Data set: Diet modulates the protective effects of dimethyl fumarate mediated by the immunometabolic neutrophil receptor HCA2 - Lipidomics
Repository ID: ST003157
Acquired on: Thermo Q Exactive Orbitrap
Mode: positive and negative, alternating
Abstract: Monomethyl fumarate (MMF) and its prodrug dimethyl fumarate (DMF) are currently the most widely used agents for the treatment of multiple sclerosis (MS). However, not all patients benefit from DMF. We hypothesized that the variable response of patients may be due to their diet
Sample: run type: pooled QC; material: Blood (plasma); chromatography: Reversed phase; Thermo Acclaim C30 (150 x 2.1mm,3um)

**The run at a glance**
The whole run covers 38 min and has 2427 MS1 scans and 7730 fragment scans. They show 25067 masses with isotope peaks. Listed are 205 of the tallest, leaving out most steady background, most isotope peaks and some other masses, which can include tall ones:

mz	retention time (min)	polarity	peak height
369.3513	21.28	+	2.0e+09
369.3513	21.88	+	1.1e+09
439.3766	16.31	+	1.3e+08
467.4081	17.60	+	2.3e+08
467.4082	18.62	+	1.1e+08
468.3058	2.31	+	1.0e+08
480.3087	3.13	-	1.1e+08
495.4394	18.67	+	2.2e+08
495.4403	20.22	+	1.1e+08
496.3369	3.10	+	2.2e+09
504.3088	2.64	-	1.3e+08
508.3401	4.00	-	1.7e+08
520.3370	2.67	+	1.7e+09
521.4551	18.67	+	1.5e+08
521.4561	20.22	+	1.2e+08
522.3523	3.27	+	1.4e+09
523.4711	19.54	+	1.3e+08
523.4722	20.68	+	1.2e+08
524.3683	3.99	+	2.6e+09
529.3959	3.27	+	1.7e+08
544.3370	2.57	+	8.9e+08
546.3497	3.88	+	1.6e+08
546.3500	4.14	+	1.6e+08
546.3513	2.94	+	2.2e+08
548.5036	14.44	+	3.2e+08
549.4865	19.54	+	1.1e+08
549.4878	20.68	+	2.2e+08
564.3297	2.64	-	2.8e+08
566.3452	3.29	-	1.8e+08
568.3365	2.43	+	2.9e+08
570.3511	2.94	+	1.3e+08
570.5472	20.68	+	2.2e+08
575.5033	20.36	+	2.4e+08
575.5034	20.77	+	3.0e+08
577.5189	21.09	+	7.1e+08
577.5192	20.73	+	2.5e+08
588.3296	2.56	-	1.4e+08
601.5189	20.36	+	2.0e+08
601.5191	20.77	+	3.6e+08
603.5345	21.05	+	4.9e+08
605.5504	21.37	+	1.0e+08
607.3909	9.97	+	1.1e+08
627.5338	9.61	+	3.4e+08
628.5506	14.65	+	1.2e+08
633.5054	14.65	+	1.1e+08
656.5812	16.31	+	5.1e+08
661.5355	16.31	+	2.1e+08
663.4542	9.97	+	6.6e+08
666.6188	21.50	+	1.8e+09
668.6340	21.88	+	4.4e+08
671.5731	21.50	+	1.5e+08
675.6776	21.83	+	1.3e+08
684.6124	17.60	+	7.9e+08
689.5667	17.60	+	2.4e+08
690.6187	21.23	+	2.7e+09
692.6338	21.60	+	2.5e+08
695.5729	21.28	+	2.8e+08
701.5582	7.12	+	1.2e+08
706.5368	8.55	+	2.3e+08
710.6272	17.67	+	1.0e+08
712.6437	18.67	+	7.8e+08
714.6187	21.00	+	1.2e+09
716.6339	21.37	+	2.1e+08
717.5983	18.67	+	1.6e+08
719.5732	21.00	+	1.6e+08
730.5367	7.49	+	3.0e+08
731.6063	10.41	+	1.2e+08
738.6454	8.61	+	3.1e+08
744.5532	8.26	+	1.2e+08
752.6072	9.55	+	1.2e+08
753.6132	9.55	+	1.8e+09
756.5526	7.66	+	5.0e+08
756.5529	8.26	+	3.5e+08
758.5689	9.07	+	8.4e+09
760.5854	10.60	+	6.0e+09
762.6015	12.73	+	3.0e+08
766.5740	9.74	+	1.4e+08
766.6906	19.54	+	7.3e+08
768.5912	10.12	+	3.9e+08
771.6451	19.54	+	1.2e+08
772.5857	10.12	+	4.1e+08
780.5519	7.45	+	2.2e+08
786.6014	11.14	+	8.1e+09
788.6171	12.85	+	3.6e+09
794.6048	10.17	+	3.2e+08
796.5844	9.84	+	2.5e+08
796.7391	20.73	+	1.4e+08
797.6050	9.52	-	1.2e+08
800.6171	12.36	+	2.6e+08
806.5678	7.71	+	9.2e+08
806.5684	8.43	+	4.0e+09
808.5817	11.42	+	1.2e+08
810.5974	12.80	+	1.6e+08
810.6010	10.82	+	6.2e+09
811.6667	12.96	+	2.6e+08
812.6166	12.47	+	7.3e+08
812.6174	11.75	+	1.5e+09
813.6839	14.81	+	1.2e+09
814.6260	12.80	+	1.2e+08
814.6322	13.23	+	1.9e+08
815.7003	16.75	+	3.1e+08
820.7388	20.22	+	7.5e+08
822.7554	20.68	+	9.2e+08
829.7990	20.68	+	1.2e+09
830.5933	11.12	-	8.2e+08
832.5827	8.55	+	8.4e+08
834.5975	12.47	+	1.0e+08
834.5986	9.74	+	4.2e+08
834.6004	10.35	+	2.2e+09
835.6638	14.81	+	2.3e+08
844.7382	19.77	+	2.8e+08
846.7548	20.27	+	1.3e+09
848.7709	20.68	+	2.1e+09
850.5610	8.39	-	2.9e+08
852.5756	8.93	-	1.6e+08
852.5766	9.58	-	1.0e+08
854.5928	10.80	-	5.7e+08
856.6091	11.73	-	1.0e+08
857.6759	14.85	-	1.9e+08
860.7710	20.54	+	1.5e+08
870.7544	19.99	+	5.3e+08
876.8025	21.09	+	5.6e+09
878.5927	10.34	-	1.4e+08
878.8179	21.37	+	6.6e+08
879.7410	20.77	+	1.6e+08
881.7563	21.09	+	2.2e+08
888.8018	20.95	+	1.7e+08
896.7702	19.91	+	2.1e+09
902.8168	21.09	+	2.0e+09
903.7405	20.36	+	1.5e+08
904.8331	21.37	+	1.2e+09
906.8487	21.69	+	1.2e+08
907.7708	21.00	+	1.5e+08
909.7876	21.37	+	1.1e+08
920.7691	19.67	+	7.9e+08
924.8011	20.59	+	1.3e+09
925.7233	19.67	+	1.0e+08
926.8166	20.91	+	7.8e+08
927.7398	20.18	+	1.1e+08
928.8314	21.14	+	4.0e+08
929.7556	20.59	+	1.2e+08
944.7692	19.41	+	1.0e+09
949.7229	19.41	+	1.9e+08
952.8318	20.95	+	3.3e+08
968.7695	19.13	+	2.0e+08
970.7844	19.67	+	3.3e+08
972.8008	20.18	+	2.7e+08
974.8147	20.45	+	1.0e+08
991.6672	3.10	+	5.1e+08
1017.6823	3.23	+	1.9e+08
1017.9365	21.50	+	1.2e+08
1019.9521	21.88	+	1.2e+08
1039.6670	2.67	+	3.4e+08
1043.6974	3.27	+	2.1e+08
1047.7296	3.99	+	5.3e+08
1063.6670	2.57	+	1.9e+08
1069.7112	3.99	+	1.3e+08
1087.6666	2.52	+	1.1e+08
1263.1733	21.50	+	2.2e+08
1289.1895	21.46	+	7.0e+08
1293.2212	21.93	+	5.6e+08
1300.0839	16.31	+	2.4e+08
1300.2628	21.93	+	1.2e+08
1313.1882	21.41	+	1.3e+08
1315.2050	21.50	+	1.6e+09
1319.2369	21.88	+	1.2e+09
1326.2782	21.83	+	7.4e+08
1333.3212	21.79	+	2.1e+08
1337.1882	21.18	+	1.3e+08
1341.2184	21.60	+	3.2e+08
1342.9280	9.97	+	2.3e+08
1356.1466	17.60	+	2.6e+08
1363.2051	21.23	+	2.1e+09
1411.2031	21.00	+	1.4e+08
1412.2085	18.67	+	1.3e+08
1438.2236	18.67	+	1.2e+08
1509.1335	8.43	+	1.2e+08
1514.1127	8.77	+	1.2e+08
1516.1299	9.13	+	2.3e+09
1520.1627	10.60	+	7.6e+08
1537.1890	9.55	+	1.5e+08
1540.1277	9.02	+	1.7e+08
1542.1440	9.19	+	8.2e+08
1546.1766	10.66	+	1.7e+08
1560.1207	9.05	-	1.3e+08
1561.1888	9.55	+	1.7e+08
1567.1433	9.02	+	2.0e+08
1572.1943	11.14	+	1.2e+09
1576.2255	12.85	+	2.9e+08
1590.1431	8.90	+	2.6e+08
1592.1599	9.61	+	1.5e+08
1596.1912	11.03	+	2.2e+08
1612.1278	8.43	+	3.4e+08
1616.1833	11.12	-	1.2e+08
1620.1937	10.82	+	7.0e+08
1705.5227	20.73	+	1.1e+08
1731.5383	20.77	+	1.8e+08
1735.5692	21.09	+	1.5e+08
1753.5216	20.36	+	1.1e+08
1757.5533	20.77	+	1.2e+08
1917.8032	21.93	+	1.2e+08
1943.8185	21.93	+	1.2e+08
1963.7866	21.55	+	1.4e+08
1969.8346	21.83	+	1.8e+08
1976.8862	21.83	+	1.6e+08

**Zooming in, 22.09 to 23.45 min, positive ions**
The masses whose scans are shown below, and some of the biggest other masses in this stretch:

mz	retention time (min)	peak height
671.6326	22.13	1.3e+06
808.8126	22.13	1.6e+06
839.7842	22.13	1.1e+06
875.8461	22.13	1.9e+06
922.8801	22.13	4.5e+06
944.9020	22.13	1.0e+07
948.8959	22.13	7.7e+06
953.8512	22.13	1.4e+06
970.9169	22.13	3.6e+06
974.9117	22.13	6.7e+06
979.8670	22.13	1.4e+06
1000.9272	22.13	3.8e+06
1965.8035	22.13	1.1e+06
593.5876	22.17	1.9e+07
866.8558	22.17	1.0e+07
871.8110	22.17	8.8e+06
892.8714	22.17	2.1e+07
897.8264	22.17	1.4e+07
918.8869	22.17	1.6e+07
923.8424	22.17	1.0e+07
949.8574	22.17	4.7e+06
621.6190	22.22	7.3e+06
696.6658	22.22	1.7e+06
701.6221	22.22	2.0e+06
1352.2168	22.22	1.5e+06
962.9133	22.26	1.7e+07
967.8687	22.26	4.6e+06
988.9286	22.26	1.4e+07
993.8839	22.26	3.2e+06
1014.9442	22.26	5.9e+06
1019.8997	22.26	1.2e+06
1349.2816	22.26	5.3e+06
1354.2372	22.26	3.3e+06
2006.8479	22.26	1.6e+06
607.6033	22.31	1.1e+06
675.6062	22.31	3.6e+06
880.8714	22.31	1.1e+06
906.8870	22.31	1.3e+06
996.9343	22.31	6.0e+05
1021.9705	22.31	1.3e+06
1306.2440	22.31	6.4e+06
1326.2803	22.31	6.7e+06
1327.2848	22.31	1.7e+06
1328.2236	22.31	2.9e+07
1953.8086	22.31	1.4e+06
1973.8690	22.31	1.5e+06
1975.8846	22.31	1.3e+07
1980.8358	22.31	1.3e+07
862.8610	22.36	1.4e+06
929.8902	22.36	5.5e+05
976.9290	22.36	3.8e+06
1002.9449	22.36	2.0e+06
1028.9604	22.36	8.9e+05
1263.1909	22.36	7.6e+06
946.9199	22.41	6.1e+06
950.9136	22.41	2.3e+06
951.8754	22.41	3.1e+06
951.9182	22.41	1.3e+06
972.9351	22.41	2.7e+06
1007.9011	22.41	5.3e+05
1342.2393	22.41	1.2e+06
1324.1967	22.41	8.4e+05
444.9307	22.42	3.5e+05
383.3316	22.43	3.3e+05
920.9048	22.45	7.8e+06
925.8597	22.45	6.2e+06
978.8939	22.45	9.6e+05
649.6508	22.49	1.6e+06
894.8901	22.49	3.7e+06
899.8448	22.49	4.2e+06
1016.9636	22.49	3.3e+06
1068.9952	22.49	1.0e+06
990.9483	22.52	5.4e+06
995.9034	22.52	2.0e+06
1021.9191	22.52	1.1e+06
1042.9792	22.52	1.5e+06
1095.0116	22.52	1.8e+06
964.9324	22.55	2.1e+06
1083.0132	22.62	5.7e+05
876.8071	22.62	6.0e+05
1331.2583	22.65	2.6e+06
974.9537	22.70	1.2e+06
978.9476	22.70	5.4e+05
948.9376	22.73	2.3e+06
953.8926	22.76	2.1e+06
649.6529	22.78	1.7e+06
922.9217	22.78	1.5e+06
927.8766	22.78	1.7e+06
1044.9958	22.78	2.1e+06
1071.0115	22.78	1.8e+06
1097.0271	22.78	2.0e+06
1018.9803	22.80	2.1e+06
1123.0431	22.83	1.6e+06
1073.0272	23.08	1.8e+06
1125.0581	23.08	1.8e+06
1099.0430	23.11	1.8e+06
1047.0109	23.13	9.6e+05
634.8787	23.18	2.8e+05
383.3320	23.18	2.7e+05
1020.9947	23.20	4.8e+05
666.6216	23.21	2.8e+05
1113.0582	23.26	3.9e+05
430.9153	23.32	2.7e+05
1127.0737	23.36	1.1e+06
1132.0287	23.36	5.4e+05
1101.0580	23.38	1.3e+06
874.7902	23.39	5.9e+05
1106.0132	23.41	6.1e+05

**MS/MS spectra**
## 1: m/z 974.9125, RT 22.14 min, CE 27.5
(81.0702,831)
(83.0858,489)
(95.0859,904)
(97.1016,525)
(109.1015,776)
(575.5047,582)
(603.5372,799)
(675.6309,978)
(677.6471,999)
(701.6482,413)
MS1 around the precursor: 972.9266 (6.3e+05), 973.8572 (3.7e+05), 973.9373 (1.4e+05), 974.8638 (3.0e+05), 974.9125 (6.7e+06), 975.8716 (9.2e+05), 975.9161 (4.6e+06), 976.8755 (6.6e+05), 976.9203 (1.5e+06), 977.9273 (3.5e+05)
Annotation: [M+NH4]+ of TG 59:2, C62H116O6 (rule-based lipid annotation).
Fragment ions: 81.0702 C6H9+; 83.0858 C6H11+; 95.0859 C7H11+; 97.1016 C7H13+; 109.1015 C8H13+; 575.5047 C37H67O4+; 603.5372 C39H71O4+; 675.6309 C44H83O4+; 677.6471 C44H85O4+; 701.6482 C46H85O4+

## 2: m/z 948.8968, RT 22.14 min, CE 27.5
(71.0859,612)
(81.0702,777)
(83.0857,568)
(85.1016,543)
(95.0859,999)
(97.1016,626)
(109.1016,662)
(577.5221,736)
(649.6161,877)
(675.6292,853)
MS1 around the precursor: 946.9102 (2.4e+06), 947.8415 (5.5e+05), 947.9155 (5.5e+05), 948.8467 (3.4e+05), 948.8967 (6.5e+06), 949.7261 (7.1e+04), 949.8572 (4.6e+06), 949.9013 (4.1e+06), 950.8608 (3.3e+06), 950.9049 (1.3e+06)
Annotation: [M+NH4]+ of TG 57:1, C60H114O6 (rule-based lipid annotation).
Fragment ions: 71.0859 C5H11+; 81.0702 C6H9+; 83.0857 C6H11+; 85.1016 C6H13+; 95.0859 C7H11+; 97.1016 C7H13+; 109.1016 C8H13+; 577.5221 C37H69O4+; 649.6161 C42H81O4+; 675.6292 C44H83O4+

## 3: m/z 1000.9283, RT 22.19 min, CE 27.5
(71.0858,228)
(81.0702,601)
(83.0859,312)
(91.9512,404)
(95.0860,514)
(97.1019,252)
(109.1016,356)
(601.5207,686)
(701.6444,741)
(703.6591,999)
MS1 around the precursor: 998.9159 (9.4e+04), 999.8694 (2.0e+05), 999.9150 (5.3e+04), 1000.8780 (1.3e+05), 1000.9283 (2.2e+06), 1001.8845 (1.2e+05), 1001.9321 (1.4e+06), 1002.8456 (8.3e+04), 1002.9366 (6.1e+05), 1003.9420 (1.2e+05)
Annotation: Lipid: TG 61:3 (C64H118O6, [M+NH4]+).
Fragment ions: 71.0858 C5H11+; 81.0702 C6H9+; 83.0859 C6H11+; 95.0860 C7H11+; 97.1019 C7H13+; 109.1016 C8H13+; 601.5207 C39H69O4+; 701.6444 C46H85O4+; 703.6591 C46H87O4+

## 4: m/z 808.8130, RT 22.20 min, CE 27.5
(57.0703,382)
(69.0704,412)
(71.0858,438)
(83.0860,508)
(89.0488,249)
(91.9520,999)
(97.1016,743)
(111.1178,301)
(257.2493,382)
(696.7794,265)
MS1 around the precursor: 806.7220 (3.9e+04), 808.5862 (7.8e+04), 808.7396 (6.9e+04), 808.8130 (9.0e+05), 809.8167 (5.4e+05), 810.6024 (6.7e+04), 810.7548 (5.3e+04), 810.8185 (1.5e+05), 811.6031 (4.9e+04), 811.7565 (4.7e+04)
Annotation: C52H106NO4+; most likely C52H102O4 as [M+NH4]+. No structure assigned. This scan alone may not settle the call. Estimated probability 0.74.
Fragment ions: 57.0703 C4H9+; 69.0704 C5H9+; 71.0858 C5H11+; 83.0860 C6H11+; 97.1016 C7H13+; 111.1178 C8H15+; 257.2493 C16H33O2+
Possible structures for C52H102O4 [M+NH4]+ (probability): 2-hexadecanoyloxyicosyl hexadecanoate, CCCCCCCCCCCCCCCCCCC(COC(=O)CCCCCCCCCCCCCCC)OC(=O)CCCCCCCCCCCCCCC (0.20); CCCCCCCCC(CCCCCC)C(=O)OCCCCCCCCCC(C)CCCCCCCCCOC(=O)C(CCCCCC)CCCCCCCC (0.04); not listed (0.76)

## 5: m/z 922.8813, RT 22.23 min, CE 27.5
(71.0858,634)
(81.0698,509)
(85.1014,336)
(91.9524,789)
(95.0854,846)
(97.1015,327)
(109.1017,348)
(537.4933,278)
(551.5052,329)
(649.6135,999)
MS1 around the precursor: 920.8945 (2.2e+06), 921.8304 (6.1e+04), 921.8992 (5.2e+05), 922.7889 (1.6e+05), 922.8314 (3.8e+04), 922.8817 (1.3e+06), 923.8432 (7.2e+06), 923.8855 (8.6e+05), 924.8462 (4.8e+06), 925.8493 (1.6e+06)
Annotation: [M+NH4]+ of TG 55:0, C58H112O6 (rule-based lipid annotation).
Fragment ions: 71.0858 C5H11+; 81.0698 C6H9+; 85.1014 C6H13+; 95.0854 C7H11+; 97.1015 C7H13+; 109.1017 C8H13+; 537.4933 C34H65O4+; 551.5052 C35H67O4+; 649.6135 C42H81O4+

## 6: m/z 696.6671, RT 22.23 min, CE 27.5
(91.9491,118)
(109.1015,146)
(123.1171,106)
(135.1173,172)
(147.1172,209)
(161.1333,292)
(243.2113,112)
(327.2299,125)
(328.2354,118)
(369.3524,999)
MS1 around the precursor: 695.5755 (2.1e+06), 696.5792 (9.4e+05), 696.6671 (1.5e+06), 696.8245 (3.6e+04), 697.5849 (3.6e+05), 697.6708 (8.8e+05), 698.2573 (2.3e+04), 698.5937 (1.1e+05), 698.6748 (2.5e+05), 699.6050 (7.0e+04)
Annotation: CE 20:1, C47H82O2, [M+NH4]+; cholesteryl ester by its class-specific fragments.
Fragment ions: 109.1015 C8H13+; 123.1171 C9H15+; 135.1173 C10H15+; 147.1172 C11H15+; 161.1333 C12H17+; 243.2113 C18H27+; 369.3524 C27H45+

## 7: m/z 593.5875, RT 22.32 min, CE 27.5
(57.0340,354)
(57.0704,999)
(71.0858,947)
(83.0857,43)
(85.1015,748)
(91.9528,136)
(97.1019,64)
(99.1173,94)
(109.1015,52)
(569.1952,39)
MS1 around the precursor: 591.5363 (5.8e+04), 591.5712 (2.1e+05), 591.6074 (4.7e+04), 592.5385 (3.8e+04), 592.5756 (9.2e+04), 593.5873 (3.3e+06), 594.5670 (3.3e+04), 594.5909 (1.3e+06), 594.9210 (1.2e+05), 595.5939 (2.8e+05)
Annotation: Best formula C39H76O3 as [M+H]+; not identified further.
Fragment ions: 57.0340 C3H5O+; 57.0704 C4H9+; 71.0858 C5H11+; 83.0857 C6H11+; 85.1015 C6H13+; 97.1019 C7H13+; 99.1173 C7H15+; 109.1015 C8H13+

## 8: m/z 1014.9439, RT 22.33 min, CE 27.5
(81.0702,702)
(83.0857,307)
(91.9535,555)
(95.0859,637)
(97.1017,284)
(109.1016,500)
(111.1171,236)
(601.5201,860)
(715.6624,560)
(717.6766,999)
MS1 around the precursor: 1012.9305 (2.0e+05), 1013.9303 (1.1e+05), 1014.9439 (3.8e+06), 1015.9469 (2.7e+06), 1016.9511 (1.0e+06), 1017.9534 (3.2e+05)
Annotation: Level 3: TG 62:3 | C65H120O6 | [M+NH4]+.
Fragment ions: 81.0702 C6H9+; 83.0857 C6H11+; 95.0859 C7H11+; 97.1017 C7H13+; 109.1016 C8H13+; 111.1171 C8H15+; 601.5201 C39H69O4+; 715.6624 C47H87O4+; 717.6766 C47H89O4+

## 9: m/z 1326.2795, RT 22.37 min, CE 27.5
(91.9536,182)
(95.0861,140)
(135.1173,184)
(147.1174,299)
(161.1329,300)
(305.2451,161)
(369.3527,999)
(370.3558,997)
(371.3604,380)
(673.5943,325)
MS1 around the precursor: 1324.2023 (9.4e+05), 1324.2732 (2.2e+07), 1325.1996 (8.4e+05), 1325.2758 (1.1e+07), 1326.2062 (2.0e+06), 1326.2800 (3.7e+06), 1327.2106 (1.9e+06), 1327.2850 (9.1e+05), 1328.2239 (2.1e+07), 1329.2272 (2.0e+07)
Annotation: Low-mass fragments fit 161.1329 C12H17+, 147.1174 C11H15+, 135.1173 C10H15+, 95.0861 C7H11+.

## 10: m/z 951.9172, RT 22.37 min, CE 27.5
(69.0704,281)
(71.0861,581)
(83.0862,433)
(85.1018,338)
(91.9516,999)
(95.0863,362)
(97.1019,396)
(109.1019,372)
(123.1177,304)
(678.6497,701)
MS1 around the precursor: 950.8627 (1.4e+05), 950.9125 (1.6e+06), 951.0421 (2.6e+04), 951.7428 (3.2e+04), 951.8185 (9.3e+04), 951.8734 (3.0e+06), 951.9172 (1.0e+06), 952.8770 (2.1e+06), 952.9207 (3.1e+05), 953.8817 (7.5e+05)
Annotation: Best ion formula, uncertain: C60H120NO6+. The selected precursor is its M+1 isotope peak. Estimated probability 0.79. The spectrum may be mixed.

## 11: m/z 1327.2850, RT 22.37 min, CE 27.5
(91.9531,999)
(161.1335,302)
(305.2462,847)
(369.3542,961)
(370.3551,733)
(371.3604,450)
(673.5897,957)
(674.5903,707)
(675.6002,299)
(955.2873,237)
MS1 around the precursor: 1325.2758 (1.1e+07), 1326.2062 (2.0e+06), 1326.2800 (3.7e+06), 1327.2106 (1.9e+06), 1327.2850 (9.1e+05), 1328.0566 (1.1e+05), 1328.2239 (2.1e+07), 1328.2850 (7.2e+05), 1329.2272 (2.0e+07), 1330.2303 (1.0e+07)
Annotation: Low-mass fragments fit 161.1335 C12H17+. The spectrum may be mixed.

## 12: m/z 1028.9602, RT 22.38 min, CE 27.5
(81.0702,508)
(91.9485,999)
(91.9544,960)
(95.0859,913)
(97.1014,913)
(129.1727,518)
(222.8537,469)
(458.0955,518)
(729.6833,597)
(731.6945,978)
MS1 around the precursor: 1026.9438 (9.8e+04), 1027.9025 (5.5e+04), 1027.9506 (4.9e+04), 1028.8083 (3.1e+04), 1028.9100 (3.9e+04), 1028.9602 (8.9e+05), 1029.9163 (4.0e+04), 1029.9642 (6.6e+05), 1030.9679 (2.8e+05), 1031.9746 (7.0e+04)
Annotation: Best ion formula, uncertain: C66H126NO6+. Estimated probability 0.72.
Fragment ions: 81.0702 C6H9+; 95.0859 C7H11+; 97.1014 C7H13+; 729.6833 C48H89O4+; 731.6945 C48H91O4+

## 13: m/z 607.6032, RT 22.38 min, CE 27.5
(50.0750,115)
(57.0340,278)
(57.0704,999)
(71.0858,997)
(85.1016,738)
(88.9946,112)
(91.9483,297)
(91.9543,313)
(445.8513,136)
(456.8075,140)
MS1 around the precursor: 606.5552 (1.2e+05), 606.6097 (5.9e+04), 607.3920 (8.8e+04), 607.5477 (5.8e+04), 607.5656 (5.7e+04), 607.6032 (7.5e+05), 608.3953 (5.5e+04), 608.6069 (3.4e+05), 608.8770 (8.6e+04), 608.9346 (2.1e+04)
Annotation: Tentative formulas, best first: C40H79O3+ 0.68. The first would be C40H78O3 as [M+H]+. If C40H79O3+: assigned ions: 85.1016 C6H13+, 71.0858 C5H11+, 57.0704 C4H9+, 57.0340 C3H5O+.

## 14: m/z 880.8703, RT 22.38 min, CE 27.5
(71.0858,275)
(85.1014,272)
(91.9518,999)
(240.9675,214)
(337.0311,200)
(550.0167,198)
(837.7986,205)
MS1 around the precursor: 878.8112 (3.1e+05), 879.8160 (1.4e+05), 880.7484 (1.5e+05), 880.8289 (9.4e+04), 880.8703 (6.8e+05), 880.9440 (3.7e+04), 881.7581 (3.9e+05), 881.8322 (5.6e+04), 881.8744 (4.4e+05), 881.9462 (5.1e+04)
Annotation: Low-mass fragments fit 85.1014 C6H13+, 71.0858 C5H11+.

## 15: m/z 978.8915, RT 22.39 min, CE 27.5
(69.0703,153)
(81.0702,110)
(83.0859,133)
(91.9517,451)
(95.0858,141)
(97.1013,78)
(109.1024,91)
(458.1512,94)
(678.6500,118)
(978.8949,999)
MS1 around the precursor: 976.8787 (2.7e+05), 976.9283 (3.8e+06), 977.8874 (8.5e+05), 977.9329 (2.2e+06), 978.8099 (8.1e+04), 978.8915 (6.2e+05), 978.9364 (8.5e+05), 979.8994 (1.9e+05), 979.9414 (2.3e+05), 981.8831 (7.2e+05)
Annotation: Low-mass fragments fit 109.1024 C8H13+, 97.1013 C7H13+, 95.0858 C7H11+, 83.0859 C6H11+, 81.0702 C6H9+, 69.0703 C5H9+. The spectrum may be mixed.

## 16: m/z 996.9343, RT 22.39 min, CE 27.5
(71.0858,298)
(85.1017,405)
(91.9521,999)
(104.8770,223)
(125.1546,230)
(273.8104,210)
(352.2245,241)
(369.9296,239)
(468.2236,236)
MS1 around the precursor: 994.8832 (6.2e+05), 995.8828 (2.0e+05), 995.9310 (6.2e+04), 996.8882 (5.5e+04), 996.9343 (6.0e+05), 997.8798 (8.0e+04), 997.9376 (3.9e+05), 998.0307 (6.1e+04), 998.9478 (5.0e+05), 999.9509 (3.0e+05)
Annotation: Low-mass fragments fit 85.1017 C6H13+, 71.0858 C5H11+.

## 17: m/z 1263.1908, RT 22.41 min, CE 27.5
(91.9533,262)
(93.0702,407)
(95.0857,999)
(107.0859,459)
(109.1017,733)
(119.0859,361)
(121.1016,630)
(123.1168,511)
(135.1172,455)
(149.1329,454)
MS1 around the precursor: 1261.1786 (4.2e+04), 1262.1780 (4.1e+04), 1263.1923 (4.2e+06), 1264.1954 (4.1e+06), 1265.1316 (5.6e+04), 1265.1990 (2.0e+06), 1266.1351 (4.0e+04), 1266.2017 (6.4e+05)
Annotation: Low-mass fragments fit 149.1329 C11H17+, 135.1172 C10H15+, 121.1016 C9H13+, 119.0859 C9H11+, 109.1017 C8H13+, 107.0859 C8H11+, 95.0857 C7H11+, 93.0702 C7H9+.

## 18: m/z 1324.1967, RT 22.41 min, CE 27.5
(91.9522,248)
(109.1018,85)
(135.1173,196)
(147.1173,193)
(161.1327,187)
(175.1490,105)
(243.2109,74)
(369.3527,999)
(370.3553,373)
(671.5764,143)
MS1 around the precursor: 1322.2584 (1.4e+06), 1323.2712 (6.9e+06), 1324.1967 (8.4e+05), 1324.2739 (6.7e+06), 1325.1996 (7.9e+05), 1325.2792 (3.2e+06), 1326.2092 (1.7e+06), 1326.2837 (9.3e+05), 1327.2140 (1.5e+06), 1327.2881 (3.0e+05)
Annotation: Low-mass fragments fit 161.1327 C12H17+, 147.1173 C11H15+, 135.1173 C10H15+, 109.1018 C8H13+. The spectrum may be mixed.

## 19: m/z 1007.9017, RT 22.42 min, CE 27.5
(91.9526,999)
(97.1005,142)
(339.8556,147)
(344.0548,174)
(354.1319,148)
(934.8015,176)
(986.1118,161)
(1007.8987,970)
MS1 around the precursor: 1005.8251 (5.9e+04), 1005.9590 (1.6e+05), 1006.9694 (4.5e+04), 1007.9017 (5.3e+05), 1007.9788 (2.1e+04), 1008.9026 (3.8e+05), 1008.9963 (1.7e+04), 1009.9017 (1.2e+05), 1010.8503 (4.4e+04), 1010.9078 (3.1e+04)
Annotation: The ion is C64H120NaO6+. Another ion of the same compound would help confirm this. Much of the strong signal is not assigned to this ion.

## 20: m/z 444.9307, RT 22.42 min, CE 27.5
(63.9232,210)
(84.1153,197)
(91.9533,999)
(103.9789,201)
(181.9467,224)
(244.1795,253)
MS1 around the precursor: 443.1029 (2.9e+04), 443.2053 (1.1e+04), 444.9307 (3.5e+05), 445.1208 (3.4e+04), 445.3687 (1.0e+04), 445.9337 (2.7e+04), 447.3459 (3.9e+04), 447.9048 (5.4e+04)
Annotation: Reads as inorganic or metal-containing ion. Estimated probability 0.65.

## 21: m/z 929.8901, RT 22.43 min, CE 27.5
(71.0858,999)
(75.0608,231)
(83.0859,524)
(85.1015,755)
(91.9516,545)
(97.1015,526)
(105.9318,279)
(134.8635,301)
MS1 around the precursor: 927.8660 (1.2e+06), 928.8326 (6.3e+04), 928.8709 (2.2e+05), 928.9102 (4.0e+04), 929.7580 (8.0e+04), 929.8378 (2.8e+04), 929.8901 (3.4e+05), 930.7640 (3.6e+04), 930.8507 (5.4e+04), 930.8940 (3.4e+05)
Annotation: Low-mass fragments fit 97.1015 C7H13+, 85.1015 C6H13+, 83.0859 C6H11+, 71.0858 C5H11+.

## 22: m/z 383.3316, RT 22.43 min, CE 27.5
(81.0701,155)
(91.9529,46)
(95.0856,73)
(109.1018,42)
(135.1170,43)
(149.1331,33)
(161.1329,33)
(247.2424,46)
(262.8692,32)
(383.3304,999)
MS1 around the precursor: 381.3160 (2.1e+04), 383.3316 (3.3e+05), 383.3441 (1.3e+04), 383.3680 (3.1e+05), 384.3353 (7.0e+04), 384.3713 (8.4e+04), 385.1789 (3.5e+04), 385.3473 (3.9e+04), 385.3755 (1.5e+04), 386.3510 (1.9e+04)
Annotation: Best ion formula, uncertain: C27H43O+. Estimated probability 0.74. The spectrum may be mixed.
Fragment ions: 81.0701 C6H9+; 95.0856 C7H11+; 109.1018 C8H13+; 135.1170 C10H15+; 149.1331 C11H17+; 161.1329 C12H17+; 247.2424 C18H31+; 383.3304 precursor
Possible structures (probability): CC(C)CCCC(C)C1CCC2C3C(C=O)=C4C=CCCC4(C)C3CCC12C as [M+H]+ (0.08); 25-epoxycholesterol, CC(CCC1OC1(C)C)C1CCC2C3CC=C4CC(O)CCC4(C)C3CCC12C as [M+H-H2O]+ (0.06); C=C1C=C2CC(C)CCC2(C)C2CCC3(C)C(C(C)CCC(C)=O)CCC3C12 as [M+H]+ (0.04); cholest-5-en-23-yn-3beta-ol, CC(C)C#CCC(C)C1CCC2C3CC=C4CC(O)CCC4(C)C3CCC12C as [M+H]+ (0.04); CC1=C(C)C1CC(C)C1CCC2C3CC=C4CC(O)CCC4(C)C3CCC12C as [M+H]+ (0.03); not listed (0.75)

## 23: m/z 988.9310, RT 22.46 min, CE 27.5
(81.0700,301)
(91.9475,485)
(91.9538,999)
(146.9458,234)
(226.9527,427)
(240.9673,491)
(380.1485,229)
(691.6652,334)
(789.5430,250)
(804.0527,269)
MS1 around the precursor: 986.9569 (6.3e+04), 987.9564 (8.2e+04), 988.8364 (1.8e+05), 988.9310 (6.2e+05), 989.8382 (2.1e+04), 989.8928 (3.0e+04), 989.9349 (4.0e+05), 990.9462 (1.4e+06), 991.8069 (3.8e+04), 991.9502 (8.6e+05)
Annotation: Best ion formula, uncertain: C63H122NO6+. This scan alone may not settle the call. Much of the strong signal is not assigned to this ion.

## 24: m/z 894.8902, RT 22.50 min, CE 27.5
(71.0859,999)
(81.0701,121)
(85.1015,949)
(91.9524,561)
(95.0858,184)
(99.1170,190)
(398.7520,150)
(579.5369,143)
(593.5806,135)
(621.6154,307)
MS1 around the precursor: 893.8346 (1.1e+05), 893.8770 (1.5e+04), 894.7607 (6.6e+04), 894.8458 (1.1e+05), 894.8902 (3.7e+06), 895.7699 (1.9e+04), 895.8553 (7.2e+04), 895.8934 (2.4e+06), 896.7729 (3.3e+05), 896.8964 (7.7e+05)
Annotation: Low-mass fragments fit 99.1170 C7H15+, 95.0858 C7H11+, 85.1015 C6H13+, 81.0701 C6H9+, 71.0859 C5H11+.

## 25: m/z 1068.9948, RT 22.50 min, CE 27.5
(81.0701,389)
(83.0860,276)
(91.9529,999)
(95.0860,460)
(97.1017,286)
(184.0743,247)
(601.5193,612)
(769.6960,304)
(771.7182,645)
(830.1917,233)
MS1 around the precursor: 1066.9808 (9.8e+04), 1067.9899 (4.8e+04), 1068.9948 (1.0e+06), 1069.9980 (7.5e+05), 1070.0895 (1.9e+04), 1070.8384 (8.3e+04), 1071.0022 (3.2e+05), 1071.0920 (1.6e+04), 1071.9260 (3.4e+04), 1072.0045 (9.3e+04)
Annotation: The ion is C69H130NO6+. Estimated probability 0.99. Likely class: Glycerolipids.
Fragment ions: 81.0701 C6H9+; 83.0860 C6H11+; 95.0860 C7H11+; 97.1017 C7H13+; 601.5193 C39H69O4+

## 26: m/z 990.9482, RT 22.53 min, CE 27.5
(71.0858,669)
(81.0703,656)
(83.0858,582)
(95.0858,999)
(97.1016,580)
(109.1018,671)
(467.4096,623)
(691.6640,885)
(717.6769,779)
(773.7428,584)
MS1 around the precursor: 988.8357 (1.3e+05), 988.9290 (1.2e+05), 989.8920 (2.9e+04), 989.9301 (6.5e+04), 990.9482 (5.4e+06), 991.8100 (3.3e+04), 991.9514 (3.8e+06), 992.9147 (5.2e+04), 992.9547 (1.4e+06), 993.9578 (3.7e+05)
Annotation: Best ion formula, uncertain: C63H124NO6+.
Fragment ions: 71.0858 C5H11+; 81.0703 C6H9+; 83.0858 C6H11+; 95.0858 C7H11+; 97.1016 C7H13+; 109.1018 C8H13+; 467.4096 C29H55O4+; 691.6640 C45H87O4+; 717.6769 C47H89O4+; 773.7428 C51H97O4+

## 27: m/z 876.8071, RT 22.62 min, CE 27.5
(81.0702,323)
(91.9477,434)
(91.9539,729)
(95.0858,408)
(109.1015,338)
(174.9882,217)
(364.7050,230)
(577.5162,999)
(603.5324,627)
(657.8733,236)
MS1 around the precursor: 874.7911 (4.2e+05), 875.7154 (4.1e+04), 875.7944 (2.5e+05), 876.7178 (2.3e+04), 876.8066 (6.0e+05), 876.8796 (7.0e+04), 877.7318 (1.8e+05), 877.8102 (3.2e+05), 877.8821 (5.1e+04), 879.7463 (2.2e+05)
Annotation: Best ion formula, uncertain: C55H106NO6+.
Fragment ions: 81.0702 C6H9+; 95.0858 C7H11+; 109.1015 C8H13+; 577.5162 C37H69O4+; 603.5324 C39H71O4+

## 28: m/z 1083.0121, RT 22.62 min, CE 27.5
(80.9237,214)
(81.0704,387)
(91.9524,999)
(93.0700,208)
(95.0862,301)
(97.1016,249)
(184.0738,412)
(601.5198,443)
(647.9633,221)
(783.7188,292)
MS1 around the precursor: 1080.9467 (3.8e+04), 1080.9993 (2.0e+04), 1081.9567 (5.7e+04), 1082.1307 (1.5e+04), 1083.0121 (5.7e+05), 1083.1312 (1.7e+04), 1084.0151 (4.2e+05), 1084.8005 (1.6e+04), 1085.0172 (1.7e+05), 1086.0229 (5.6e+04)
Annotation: Low-mass fragments fit 97.1016 C7H13+, 95.0862 C7H11+, 93.0700 C7H9+, 81.0704 C6H9+.

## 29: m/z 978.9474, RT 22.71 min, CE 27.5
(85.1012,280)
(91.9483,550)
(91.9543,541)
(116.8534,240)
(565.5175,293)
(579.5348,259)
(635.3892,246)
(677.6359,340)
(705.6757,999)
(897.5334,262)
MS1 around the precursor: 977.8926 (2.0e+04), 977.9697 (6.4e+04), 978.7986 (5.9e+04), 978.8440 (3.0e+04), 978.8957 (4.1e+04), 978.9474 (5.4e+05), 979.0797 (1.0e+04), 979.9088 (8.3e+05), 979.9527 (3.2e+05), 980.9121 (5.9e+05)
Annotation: Low-mass fragments fit 85.1012 C6H13+.

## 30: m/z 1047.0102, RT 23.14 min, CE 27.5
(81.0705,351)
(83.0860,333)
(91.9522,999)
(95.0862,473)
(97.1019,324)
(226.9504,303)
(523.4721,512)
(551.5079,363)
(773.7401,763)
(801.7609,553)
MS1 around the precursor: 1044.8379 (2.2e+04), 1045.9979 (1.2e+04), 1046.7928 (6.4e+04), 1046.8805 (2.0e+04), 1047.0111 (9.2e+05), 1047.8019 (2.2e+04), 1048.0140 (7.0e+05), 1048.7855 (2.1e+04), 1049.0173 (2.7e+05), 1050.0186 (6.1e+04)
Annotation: Low-mass fragments fit 97.1019 C7H13+, 95.0862 C7H11+, 83.0860 C6H11+, 81.0705 C6H9+.

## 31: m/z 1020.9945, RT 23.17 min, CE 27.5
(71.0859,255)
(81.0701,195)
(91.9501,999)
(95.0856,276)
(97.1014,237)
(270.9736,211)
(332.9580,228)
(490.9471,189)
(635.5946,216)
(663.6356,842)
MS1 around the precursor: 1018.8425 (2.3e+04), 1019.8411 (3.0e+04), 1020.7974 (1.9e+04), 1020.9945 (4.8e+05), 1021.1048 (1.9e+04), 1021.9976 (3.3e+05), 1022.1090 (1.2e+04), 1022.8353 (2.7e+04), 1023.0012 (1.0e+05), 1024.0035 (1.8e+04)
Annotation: Low-mass fragments fit 97.1014 C7H13+, 95.0856 C7H11+, 81.0701 C6H9+, 71.0859 C5H11+.

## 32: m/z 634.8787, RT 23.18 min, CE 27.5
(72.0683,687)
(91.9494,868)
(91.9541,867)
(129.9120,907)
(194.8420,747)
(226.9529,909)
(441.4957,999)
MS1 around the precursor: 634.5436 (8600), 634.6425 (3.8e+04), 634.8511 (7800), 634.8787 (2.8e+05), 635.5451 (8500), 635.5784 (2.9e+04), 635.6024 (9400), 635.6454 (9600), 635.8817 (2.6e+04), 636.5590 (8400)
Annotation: Reads as salt cluster ion. Estimated probability 0.65.

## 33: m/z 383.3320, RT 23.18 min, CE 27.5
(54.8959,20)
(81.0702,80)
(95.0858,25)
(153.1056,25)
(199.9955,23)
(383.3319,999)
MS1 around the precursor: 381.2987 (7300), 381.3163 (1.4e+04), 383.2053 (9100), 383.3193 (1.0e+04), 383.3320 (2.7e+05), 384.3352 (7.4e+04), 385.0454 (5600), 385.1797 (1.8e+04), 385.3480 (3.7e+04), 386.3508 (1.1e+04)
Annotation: Low-mass fragments fit 95.0858 C7H11+, 81.0702 C6H9+.

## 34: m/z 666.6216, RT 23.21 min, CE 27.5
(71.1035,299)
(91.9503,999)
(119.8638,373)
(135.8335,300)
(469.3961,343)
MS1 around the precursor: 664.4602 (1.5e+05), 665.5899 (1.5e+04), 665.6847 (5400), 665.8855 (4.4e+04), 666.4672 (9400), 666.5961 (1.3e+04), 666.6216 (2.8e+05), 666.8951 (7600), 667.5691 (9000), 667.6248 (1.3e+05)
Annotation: Reads as inorganic or metal-containing ion. Estimated probability 0.65.

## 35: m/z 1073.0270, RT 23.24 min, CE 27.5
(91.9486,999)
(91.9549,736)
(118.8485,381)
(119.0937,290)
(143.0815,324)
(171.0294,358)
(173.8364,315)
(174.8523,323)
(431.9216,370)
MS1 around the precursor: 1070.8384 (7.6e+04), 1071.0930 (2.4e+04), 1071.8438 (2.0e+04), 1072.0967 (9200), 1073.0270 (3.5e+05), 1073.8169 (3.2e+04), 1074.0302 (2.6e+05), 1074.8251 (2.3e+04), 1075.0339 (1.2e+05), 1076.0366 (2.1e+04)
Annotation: The ion is C69H134NO6+. This scan alone may not settle the call. Much of the strong signal is not assigned to this ion.

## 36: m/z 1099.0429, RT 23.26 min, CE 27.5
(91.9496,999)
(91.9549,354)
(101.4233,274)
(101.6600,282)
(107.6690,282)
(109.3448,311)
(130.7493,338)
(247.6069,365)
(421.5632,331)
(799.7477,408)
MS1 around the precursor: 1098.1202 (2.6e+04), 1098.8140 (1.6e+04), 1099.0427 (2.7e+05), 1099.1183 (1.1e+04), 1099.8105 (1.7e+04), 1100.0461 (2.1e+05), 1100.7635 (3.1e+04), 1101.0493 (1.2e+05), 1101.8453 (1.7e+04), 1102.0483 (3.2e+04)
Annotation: The ion is C71H136NO6+. This scan alone may not settle the call. Much of the strong signal is not assigned to this ion.

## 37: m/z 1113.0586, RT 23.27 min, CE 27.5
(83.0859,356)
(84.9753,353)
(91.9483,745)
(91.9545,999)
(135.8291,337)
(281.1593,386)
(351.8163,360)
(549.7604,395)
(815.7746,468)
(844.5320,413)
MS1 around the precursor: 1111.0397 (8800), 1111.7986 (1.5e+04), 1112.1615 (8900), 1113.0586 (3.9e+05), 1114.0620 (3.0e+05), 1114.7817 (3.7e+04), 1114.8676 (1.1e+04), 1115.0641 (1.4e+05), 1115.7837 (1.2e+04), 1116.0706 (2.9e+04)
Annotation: The ion is C72H138NO6+. This scan alone may not settle the call. Much of the strong signal is not assigned to this ion.

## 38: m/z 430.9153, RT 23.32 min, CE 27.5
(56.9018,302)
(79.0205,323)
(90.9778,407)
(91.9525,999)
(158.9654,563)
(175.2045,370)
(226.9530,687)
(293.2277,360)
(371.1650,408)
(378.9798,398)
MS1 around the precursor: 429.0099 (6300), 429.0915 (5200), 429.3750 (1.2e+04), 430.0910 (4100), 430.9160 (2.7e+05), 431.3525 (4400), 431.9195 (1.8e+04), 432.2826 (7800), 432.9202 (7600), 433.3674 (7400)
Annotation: Reads as salt cluster ion. Estimated probability 0.80.

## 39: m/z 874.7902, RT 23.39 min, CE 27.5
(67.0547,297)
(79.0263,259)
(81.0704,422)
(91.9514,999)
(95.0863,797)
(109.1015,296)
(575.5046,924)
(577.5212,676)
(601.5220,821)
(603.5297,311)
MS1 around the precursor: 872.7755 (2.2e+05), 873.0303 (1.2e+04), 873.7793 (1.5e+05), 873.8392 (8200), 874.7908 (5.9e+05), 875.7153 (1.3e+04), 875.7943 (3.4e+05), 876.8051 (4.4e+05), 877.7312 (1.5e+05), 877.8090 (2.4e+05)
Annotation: The ion is C55H104NO6+. Estimated probability 1.00. Likely class: Glycerolipids.
Fragment ions: 67.0547 C5H7+; 81.0704 C6H9+; 95.0863 C7H11+; 109.1015 C8H13+; 575.5046 C37H67O4+; 577.5212 C37H69O4+; 601.5220 C39H69O4+

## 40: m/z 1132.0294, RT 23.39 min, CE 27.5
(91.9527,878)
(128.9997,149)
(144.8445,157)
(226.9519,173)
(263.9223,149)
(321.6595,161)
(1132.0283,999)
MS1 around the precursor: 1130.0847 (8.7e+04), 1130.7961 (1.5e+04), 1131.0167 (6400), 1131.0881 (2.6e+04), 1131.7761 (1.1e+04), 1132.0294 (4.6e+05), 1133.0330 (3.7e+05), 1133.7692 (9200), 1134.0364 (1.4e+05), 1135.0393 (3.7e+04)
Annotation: The ion is C73H136NaO6+. Another ion of the same compound would help confirm this. Much of the strong signal is not assigned to this ion.

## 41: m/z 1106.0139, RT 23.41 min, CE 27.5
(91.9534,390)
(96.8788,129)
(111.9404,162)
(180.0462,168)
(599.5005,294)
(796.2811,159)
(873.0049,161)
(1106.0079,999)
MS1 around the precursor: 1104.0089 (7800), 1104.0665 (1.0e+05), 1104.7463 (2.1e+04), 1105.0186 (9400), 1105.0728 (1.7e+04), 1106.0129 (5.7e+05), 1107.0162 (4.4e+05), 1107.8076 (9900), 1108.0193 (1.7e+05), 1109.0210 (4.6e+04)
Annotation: The ion is C71H134NaO6+. Another ion of the same compound would help confirm this. Much of the strong signal is not assigned to this ion.

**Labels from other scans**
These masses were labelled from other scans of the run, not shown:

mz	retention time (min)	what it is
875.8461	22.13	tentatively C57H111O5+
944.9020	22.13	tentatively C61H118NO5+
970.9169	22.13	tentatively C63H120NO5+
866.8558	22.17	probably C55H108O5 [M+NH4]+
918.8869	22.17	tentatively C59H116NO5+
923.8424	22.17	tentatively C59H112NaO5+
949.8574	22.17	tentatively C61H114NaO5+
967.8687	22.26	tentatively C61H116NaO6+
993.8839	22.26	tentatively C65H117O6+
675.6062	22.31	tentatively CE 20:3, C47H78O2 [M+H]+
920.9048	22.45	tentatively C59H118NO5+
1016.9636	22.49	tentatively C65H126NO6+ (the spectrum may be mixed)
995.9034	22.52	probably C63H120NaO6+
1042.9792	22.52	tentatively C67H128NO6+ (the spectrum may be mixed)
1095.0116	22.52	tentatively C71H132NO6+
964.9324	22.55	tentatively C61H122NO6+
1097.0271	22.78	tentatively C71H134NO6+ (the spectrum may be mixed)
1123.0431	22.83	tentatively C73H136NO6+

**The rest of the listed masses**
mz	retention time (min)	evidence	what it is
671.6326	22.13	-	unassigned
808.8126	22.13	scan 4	probably C52H102O4 [M+NH4]+
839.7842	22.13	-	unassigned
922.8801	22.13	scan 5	TG 55:0, C58H112O6 [M+NH4]+
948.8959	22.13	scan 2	TG 57:1, C60H114O6 [M+NH4]+
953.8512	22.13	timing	probably [M+Na]+ of the molecule that gives 948.8959 (TG 57:1)
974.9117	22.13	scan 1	TG 59:2, C62H116O6 [M+NH4]+
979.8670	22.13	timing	probably [M+Na]+ of the molecule that gives 974.9117 (TG 59:2)
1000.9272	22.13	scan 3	TG 61:3, C64H118O6 [M+NH4]+
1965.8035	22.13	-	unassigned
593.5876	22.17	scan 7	probably C39H76O3 [M+H]+
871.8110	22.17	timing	probably [M+Na]+ of the molecule that gives 866.8558 (C55H108O5)
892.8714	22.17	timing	probably [M+NH4]+ of the molecule that gives 875.8461 (tentatively C57H110O5)
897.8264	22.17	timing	probably [M+Na]+ of the molecule that gives 875.8461 (tentatively C57H110O5)
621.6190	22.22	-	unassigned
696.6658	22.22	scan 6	CE 20:1, C47H82O2 [M+NH4]+
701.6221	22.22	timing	probably [M+Na]+ of the molecule that gives 696.6658 (CE 20:1)
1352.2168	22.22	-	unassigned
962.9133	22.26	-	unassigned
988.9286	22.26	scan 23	tentatively C63H122NO6+ (the spectrum may be mixed)
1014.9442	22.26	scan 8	TG 62:3, C65H120O6 [M+NH4]+
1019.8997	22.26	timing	probably [M+Na]+ of the molecule that gives 1014.9442 (TG 62:3)
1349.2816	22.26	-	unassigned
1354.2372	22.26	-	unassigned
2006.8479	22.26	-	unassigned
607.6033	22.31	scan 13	unassigned
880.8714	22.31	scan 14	unassigned
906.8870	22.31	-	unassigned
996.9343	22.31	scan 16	unassigned
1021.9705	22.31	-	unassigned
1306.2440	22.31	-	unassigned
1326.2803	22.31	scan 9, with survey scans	probably an isotope peak of 1323.2700
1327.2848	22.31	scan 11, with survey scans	probably an isotope peak of 1323.2700
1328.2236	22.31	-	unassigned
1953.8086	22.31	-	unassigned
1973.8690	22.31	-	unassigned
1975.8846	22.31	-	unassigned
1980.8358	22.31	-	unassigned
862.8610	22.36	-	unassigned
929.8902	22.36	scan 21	unassigned
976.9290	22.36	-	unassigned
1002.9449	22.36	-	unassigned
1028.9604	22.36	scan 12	tentatively C66H126NO6+
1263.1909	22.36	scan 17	unassigned
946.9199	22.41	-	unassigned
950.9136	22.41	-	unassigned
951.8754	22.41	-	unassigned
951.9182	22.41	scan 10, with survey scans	probably an isotope peak of 950.9136
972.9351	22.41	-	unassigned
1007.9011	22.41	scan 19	probably C64H120NaO6+ (the spectrum may be mixed)
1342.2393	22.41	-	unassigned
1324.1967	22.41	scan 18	unassigned
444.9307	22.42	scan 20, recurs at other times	probably an inorganic or metal-containing ion (perhaps background, or a peak's tail)
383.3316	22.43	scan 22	tentatively C27H43O+ (the spectrum may be mixed)
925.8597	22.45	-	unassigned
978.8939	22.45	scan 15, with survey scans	probably an isotope peak of 977.8901
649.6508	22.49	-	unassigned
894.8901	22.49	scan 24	unassigned
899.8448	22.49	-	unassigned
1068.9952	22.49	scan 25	C69H130NO6+
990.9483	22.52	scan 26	tentatively C63H124NO6+
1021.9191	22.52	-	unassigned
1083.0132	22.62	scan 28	unassigned
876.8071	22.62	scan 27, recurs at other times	tentatively C55H106NO6+ (perhaps background, or a peak's tail)
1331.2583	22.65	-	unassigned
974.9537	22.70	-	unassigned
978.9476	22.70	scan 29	unassigned
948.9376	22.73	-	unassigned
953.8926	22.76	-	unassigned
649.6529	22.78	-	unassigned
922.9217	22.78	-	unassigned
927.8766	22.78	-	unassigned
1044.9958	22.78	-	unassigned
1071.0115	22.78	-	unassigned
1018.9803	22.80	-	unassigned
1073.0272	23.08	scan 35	probably C69H134NO6+ (the spectrum may be mixed)
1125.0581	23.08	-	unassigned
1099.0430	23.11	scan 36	probably C71H136NO6+ (the spectrum may be mixed)
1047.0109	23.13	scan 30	unassigned
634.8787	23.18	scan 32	probably a salt cluster ion
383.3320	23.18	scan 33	unassigned
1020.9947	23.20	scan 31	unassigned
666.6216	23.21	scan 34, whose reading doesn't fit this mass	unassigned
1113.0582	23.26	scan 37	probably C72H138NO6+ (the spectrum may be mixed)
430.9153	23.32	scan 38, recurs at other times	probably a salt cluster ion (perhaps background, or a peak's tail)
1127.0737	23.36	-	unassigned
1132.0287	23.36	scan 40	probably C73H136NaO6+ (the spectrum may be mixed)
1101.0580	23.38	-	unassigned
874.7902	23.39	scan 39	C55H104NO6+
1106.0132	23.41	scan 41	probably C71H134NaO6+ (the spectrum may be mixed)

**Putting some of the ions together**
- At 22.13 min, 2 masses probably come from one molecule, TG 57:1 (C60H114O6): 948.8959 [M+NH4]+ and 953.8512 [M+Na]+.
- At 22.13 min, 2 masses probably come from one molecule, TG 59:2 (C62H116O6): 974.9117 [M+NH4]+ and 979.8670 [M+Na]+.
- At 22.13 min, 3 masses probably come from one molecule, C57H110O5: 875.8461 [M+H]+, 897.8264 [M+Na]+ and 892.8714 [M+NH4]+.
- At 22.17 min, 2 masses probably come from one molecule, C55H108O5: 866.8558 [M+NH4]+ and 871.8110 [M+Na]+.
- At 22.22 min, 2 masses probably come from one molecule, CE 20:1 (C47H82O2): 696.6658 [M+NH4]+ and 701.6221 [M+Na]+.
- At 22.26 min, 2 masses probably come from one molecule, TG 62:3 (C65H120O6): 1014.9442 [M+NH4]+ and 1019.8997 [M+Na]+.